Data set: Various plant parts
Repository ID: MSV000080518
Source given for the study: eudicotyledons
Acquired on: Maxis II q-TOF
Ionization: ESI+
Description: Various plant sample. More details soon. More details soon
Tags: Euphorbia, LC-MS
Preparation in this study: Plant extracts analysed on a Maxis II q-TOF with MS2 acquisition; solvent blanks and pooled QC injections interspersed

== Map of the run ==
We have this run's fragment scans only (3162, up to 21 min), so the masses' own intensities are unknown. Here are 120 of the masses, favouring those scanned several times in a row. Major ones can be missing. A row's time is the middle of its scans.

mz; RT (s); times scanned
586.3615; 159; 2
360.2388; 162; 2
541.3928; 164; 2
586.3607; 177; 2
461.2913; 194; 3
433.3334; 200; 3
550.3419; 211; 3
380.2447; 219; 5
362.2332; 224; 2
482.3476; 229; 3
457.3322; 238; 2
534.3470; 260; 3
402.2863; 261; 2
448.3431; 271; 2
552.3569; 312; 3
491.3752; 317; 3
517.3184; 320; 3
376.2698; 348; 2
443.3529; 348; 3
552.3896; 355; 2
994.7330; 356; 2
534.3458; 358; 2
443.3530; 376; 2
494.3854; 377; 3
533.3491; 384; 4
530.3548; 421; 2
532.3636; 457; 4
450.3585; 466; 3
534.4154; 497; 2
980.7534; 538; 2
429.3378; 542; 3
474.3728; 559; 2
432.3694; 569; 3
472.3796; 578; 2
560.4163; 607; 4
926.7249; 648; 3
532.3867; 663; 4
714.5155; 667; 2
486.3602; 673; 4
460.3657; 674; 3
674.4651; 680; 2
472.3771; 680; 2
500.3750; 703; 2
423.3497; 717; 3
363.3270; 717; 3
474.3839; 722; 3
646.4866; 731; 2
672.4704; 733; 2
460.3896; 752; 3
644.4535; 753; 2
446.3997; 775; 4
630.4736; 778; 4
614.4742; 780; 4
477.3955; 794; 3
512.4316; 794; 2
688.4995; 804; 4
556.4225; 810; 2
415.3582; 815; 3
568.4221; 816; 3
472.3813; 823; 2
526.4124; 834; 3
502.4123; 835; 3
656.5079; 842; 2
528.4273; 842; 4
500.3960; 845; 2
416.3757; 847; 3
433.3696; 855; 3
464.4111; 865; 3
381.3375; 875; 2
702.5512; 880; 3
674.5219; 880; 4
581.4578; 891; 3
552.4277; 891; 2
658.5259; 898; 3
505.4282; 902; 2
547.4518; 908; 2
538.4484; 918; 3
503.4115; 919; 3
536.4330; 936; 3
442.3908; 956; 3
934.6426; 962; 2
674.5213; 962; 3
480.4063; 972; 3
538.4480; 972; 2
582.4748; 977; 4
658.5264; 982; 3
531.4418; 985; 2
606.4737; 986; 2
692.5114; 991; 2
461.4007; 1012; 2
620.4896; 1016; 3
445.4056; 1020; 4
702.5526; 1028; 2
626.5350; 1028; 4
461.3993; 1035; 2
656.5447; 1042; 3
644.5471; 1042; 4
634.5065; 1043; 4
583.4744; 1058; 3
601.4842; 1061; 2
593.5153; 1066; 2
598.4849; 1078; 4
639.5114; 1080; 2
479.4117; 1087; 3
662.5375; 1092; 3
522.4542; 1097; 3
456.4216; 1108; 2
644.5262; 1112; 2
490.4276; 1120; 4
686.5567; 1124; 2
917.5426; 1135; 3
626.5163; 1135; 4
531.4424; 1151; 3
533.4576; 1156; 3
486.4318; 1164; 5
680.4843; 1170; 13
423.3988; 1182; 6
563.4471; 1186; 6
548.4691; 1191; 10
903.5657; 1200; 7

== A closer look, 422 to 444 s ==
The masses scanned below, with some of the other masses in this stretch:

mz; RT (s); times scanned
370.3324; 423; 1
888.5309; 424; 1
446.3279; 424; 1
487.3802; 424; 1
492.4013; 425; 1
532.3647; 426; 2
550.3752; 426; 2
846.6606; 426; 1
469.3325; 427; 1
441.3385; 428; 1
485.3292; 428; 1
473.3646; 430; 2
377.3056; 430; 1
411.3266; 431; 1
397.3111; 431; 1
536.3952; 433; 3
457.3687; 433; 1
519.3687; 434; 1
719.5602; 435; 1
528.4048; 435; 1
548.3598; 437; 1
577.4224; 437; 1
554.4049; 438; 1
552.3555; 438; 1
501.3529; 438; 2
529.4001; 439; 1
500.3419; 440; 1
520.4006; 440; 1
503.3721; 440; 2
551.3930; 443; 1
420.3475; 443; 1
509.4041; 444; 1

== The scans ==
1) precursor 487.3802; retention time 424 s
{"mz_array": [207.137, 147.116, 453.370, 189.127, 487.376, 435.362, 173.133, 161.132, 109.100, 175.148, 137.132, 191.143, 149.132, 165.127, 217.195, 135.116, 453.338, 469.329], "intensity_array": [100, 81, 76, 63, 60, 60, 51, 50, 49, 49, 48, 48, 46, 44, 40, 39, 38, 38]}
By mass alone: 173.133 C13H17+. No formula scored well. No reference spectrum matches.

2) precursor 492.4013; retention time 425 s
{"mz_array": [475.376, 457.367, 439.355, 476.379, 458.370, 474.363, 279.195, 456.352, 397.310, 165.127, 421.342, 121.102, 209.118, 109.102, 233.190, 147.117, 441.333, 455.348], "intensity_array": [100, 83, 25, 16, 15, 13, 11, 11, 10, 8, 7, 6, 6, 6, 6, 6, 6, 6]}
Losses from the precursor: NH3 to 475.376, H2O + NH3 to 457.367. By mass alone: 109.102 C8H13+. Formula candidates: C25H54N3O6+ 0.23. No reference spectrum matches.

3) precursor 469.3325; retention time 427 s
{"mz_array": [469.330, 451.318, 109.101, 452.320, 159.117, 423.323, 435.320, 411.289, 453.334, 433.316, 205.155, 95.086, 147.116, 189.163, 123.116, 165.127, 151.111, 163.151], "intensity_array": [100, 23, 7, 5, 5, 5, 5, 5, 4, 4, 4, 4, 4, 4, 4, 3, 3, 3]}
Ion formula C30H45O4+; adduct and structure open. A better scan would help confirm this.

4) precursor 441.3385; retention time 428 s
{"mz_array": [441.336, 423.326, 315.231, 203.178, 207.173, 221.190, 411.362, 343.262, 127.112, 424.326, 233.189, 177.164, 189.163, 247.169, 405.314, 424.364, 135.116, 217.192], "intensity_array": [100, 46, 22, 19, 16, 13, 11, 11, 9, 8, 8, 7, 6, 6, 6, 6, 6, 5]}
Ion formula C29H45O3+; adduct and structure open. A better scan would help confirm this. Confidence 0.98.
Annotated peaks:
441.336: C29H45O3+ (precursor)
423.326: C29H43O2+
315.231: C21H31O2+
247.169: C16H23O2+
221.190: C15H25O+
177.164: C13H21+
127.112: C8H15O+

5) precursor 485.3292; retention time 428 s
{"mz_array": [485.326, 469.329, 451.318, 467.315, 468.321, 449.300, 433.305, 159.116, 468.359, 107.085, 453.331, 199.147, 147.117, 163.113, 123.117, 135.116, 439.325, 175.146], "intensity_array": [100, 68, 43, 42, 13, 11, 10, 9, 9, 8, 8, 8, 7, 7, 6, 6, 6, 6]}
Best ion formula, uncertain: C30H45O5+. This spectrum alone may not be enough to confirm it.

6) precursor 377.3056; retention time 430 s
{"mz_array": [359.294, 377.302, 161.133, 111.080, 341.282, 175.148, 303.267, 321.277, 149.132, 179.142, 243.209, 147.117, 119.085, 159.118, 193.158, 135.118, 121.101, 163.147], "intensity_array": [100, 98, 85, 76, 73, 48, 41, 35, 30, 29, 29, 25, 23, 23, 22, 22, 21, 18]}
Formula candidates: C24H41O3+ 0.93. Assuming C24H41O3+: peaks explained: 359.294 C24H39O2+, 111.080 C7H11O+. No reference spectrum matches.

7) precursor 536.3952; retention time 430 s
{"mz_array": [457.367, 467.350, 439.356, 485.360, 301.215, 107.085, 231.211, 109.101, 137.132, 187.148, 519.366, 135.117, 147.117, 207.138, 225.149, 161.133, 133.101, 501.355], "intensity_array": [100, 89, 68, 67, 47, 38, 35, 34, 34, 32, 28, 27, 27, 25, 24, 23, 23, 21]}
Likely formula C31H50O6 ([M+NH4]+, ion C31H54NO6+). Confidence 0.98.
Annotated peaks:
457.367: C30H49O3+
439.356: C30H47O2+
231.211: C17H27+
225.149: C13H21O3+
207.138: C13H19O2+
187.148: C14H19+
137.132: C10H17+
109.101: C8H13+
107.085: C8H11+

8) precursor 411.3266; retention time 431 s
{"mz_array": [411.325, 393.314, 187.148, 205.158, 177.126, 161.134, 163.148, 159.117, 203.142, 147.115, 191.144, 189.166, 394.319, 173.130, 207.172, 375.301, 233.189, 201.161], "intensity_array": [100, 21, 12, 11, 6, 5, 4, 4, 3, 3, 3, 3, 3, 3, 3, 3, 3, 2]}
Likely formula C28H42O2 ([M+H]+, ion C28H43O2+). Confidence 0.85.
Annotated peaks:
411.325: C28H43O2+ (precursor)
393.314: C28H41O+
205.158: C14H21O+
191.144: C13H19O+
187.148: C14H19+

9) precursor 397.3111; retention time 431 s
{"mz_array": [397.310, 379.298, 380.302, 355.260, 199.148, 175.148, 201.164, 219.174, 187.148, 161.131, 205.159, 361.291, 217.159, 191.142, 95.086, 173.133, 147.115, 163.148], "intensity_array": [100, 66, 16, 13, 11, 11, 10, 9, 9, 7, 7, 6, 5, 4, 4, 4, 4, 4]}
Ion formula C27H41O2+; adduct and structure open.

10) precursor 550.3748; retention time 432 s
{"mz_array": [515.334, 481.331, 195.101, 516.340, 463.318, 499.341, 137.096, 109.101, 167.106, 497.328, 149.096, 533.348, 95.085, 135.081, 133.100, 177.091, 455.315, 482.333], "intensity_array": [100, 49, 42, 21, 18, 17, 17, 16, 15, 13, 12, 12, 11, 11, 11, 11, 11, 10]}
Best ion formula, uncertain: C31H52NO7+.

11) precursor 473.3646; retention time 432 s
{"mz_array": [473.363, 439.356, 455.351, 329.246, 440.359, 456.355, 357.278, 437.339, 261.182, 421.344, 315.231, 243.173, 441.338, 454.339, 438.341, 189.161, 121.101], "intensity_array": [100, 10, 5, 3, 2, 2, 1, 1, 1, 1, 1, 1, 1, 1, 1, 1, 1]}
Ion formula C30H49O4+; adduct and structure open. A better scan would help confirm this.

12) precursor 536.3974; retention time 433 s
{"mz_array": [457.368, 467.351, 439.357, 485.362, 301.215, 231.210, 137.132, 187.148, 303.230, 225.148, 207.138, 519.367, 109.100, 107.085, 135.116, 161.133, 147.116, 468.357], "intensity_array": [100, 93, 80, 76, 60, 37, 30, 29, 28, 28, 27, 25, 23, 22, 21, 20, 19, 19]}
Likely formula C31H50O6 ([M+NH4]+, ion C31H54NO6+).

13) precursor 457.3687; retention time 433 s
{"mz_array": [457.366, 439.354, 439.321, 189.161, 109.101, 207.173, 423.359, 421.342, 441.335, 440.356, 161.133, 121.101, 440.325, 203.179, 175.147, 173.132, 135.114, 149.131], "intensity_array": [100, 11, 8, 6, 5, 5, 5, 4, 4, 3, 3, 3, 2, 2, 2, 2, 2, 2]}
Ion formula C30H49O3+; adduct and structure open. A better scan would help confirm this.

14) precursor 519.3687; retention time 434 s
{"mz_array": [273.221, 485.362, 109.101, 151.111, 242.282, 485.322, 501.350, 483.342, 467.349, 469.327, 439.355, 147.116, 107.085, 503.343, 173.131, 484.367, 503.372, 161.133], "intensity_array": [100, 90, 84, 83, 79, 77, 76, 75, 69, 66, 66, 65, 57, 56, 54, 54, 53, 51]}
Best ion formula, uncertain: C31H51O6+.

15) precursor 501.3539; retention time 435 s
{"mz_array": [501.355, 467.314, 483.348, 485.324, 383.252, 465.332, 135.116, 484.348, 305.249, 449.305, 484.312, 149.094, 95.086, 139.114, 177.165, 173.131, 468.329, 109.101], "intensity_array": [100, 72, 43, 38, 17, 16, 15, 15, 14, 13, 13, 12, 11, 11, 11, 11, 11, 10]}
Losses from the precursor: 2 H2O to 465.332. By mass alone: 109.101 C8H13+, 95.086 C7H11+. No formula scored well. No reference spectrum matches.

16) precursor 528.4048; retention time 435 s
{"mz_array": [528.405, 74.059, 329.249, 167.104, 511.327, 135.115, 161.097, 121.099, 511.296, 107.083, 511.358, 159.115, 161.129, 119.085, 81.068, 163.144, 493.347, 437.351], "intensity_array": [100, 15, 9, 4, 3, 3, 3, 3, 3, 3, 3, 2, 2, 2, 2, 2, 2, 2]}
Best ion formula, uncertain: C33H54NO4+.

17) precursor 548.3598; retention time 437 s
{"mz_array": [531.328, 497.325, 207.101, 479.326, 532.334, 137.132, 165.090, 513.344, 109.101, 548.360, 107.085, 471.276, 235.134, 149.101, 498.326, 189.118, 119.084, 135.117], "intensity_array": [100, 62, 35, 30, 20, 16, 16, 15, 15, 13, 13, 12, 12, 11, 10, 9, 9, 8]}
By mass alone: 137.132 C10H17+, 109.101 C8H13+. No formula scored well. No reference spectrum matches.

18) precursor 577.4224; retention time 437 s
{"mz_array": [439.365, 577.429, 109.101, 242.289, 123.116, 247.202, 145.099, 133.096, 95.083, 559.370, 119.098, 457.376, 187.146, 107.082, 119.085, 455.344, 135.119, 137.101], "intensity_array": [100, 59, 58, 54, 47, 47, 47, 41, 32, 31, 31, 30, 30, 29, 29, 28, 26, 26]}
No formula scored well. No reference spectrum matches.

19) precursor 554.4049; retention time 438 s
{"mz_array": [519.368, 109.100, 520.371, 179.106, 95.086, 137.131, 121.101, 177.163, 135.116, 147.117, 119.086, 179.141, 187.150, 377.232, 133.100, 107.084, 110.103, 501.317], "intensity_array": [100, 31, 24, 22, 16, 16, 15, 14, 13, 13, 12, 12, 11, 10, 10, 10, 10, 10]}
Best ion formula, uncertain: C31H56NO7+. This ion alone may not settle the call. Confidence 0.62.
Annotated peaks:
519.368: C31H51O6+
187.150: C14H19+
119.086: C9H11+
95.086: C7H11+

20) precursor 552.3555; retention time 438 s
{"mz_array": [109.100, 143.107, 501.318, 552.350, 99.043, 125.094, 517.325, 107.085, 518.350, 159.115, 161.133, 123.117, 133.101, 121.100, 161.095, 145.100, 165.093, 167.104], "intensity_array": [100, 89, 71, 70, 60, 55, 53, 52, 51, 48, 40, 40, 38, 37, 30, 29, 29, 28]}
By mass alone: 107.085 C8H11+. No formula scored well. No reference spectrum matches.

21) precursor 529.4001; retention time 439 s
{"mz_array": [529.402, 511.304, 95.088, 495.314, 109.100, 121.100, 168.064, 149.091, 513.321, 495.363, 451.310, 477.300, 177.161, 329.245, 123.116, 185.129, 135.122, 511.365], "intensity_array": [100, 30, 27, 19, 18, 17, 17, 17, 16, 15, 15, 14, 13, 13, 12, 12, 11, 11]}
No formula scored well. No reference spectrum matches.

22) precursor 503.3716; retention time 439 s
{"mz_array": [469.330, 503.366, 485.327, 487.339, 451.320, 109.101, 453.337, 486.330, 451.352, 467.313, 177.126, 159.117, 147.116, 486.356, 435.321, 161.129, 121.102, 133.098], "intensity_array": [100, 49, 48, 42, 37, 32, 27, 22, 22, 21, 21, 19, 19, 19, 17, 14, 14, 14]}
Best ion formula, uncertain: C31H51O5+. This ion alone may not settle the call.

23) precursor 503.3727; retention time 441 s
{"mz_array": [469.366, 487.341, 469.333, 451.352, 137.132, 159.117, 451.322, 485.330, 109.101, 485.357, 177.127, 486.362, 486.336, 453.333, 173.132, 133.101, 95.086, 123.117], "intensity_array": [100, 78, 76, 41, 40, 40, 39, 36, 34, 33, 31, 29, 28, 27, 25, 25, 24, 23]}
By mass alone: 95.086 C7H11+. No formula scored well. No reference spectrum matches.

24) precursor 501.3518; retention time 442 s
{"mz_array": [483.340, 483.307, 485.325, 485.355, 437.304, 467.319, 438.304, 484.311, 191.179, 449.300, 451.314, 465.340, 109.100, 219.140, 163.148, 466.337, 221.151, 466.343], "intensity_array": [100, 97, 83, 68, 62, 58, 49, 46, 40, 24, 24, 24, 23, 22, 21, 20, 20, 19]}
Losses from the precursor: H2O to 483.340. No formula scored well. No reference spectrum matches.

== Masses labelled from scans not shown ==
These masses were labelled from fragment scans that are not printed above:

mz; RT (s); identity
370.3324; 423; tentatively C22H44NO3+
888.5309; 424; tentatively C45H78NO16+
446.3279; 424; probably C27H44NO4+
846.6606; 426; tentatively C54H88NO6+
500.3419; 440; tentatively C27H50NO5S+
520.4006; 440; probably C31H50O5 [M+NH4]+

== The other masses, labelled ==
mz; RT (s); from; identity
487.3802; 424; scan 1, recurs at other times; no label (perhaps background, or a peak's tail)
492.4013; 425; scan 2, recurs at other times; no label (perhaps background, or a peak's tail)
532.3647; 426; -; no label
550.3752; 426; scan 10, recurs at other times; tentatively C31H52NO7+ (perhaps background, or a peak's tail)
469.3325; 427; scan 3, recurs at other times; probably C30H45O4+ (perhaps background, or a peak's tail)
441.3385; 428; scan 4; probably C29H45O3+
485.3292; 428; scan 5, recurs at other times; tentatively C30H45O5+ (perhaps background, or a peak's tail)
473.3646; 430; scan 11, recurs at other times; probably C30H49O4+ (perhaps background, or a peak's tail)
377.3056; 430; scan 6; no label
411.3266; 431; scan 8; probably C28H42O2 [M+H]+
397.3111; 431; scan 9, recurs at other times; probably C27H41O2+ (perhaps background, or a peak's tail)
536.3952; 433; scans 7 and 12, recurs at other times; probably C31H50O6 [M+NH4]+ (perhaps background, or a peak's tail)
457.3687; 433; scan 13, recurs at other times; probably C30H49O3+ (perhaps background, or a peak's tail)
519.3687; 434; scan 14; tentatively C31H51O6+
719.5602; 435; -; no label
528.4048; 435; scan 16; tentatively C33H54NO4+
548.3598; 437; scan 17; no label
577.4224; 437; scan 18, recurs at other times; no label (perhaps background, or a peak's tail)
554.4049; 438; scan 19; tentatively C31H56NO7+
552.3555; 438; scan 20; no label
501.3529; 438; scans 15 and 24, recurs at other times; no label (perhaps background, or a peak's tail)
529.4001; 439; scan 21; no label
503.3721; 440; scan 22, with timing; probably [M+H]+ of the molecule that gives 520.4006 (C31H50O5)
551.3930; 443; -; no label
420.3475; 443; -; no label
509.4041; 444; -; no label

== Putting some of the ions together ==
- At 440 s, 2 masses probably come from one molecule, C31H50O5: 520.4006 [M+NH4]+ and 503.3721 [M+H]+.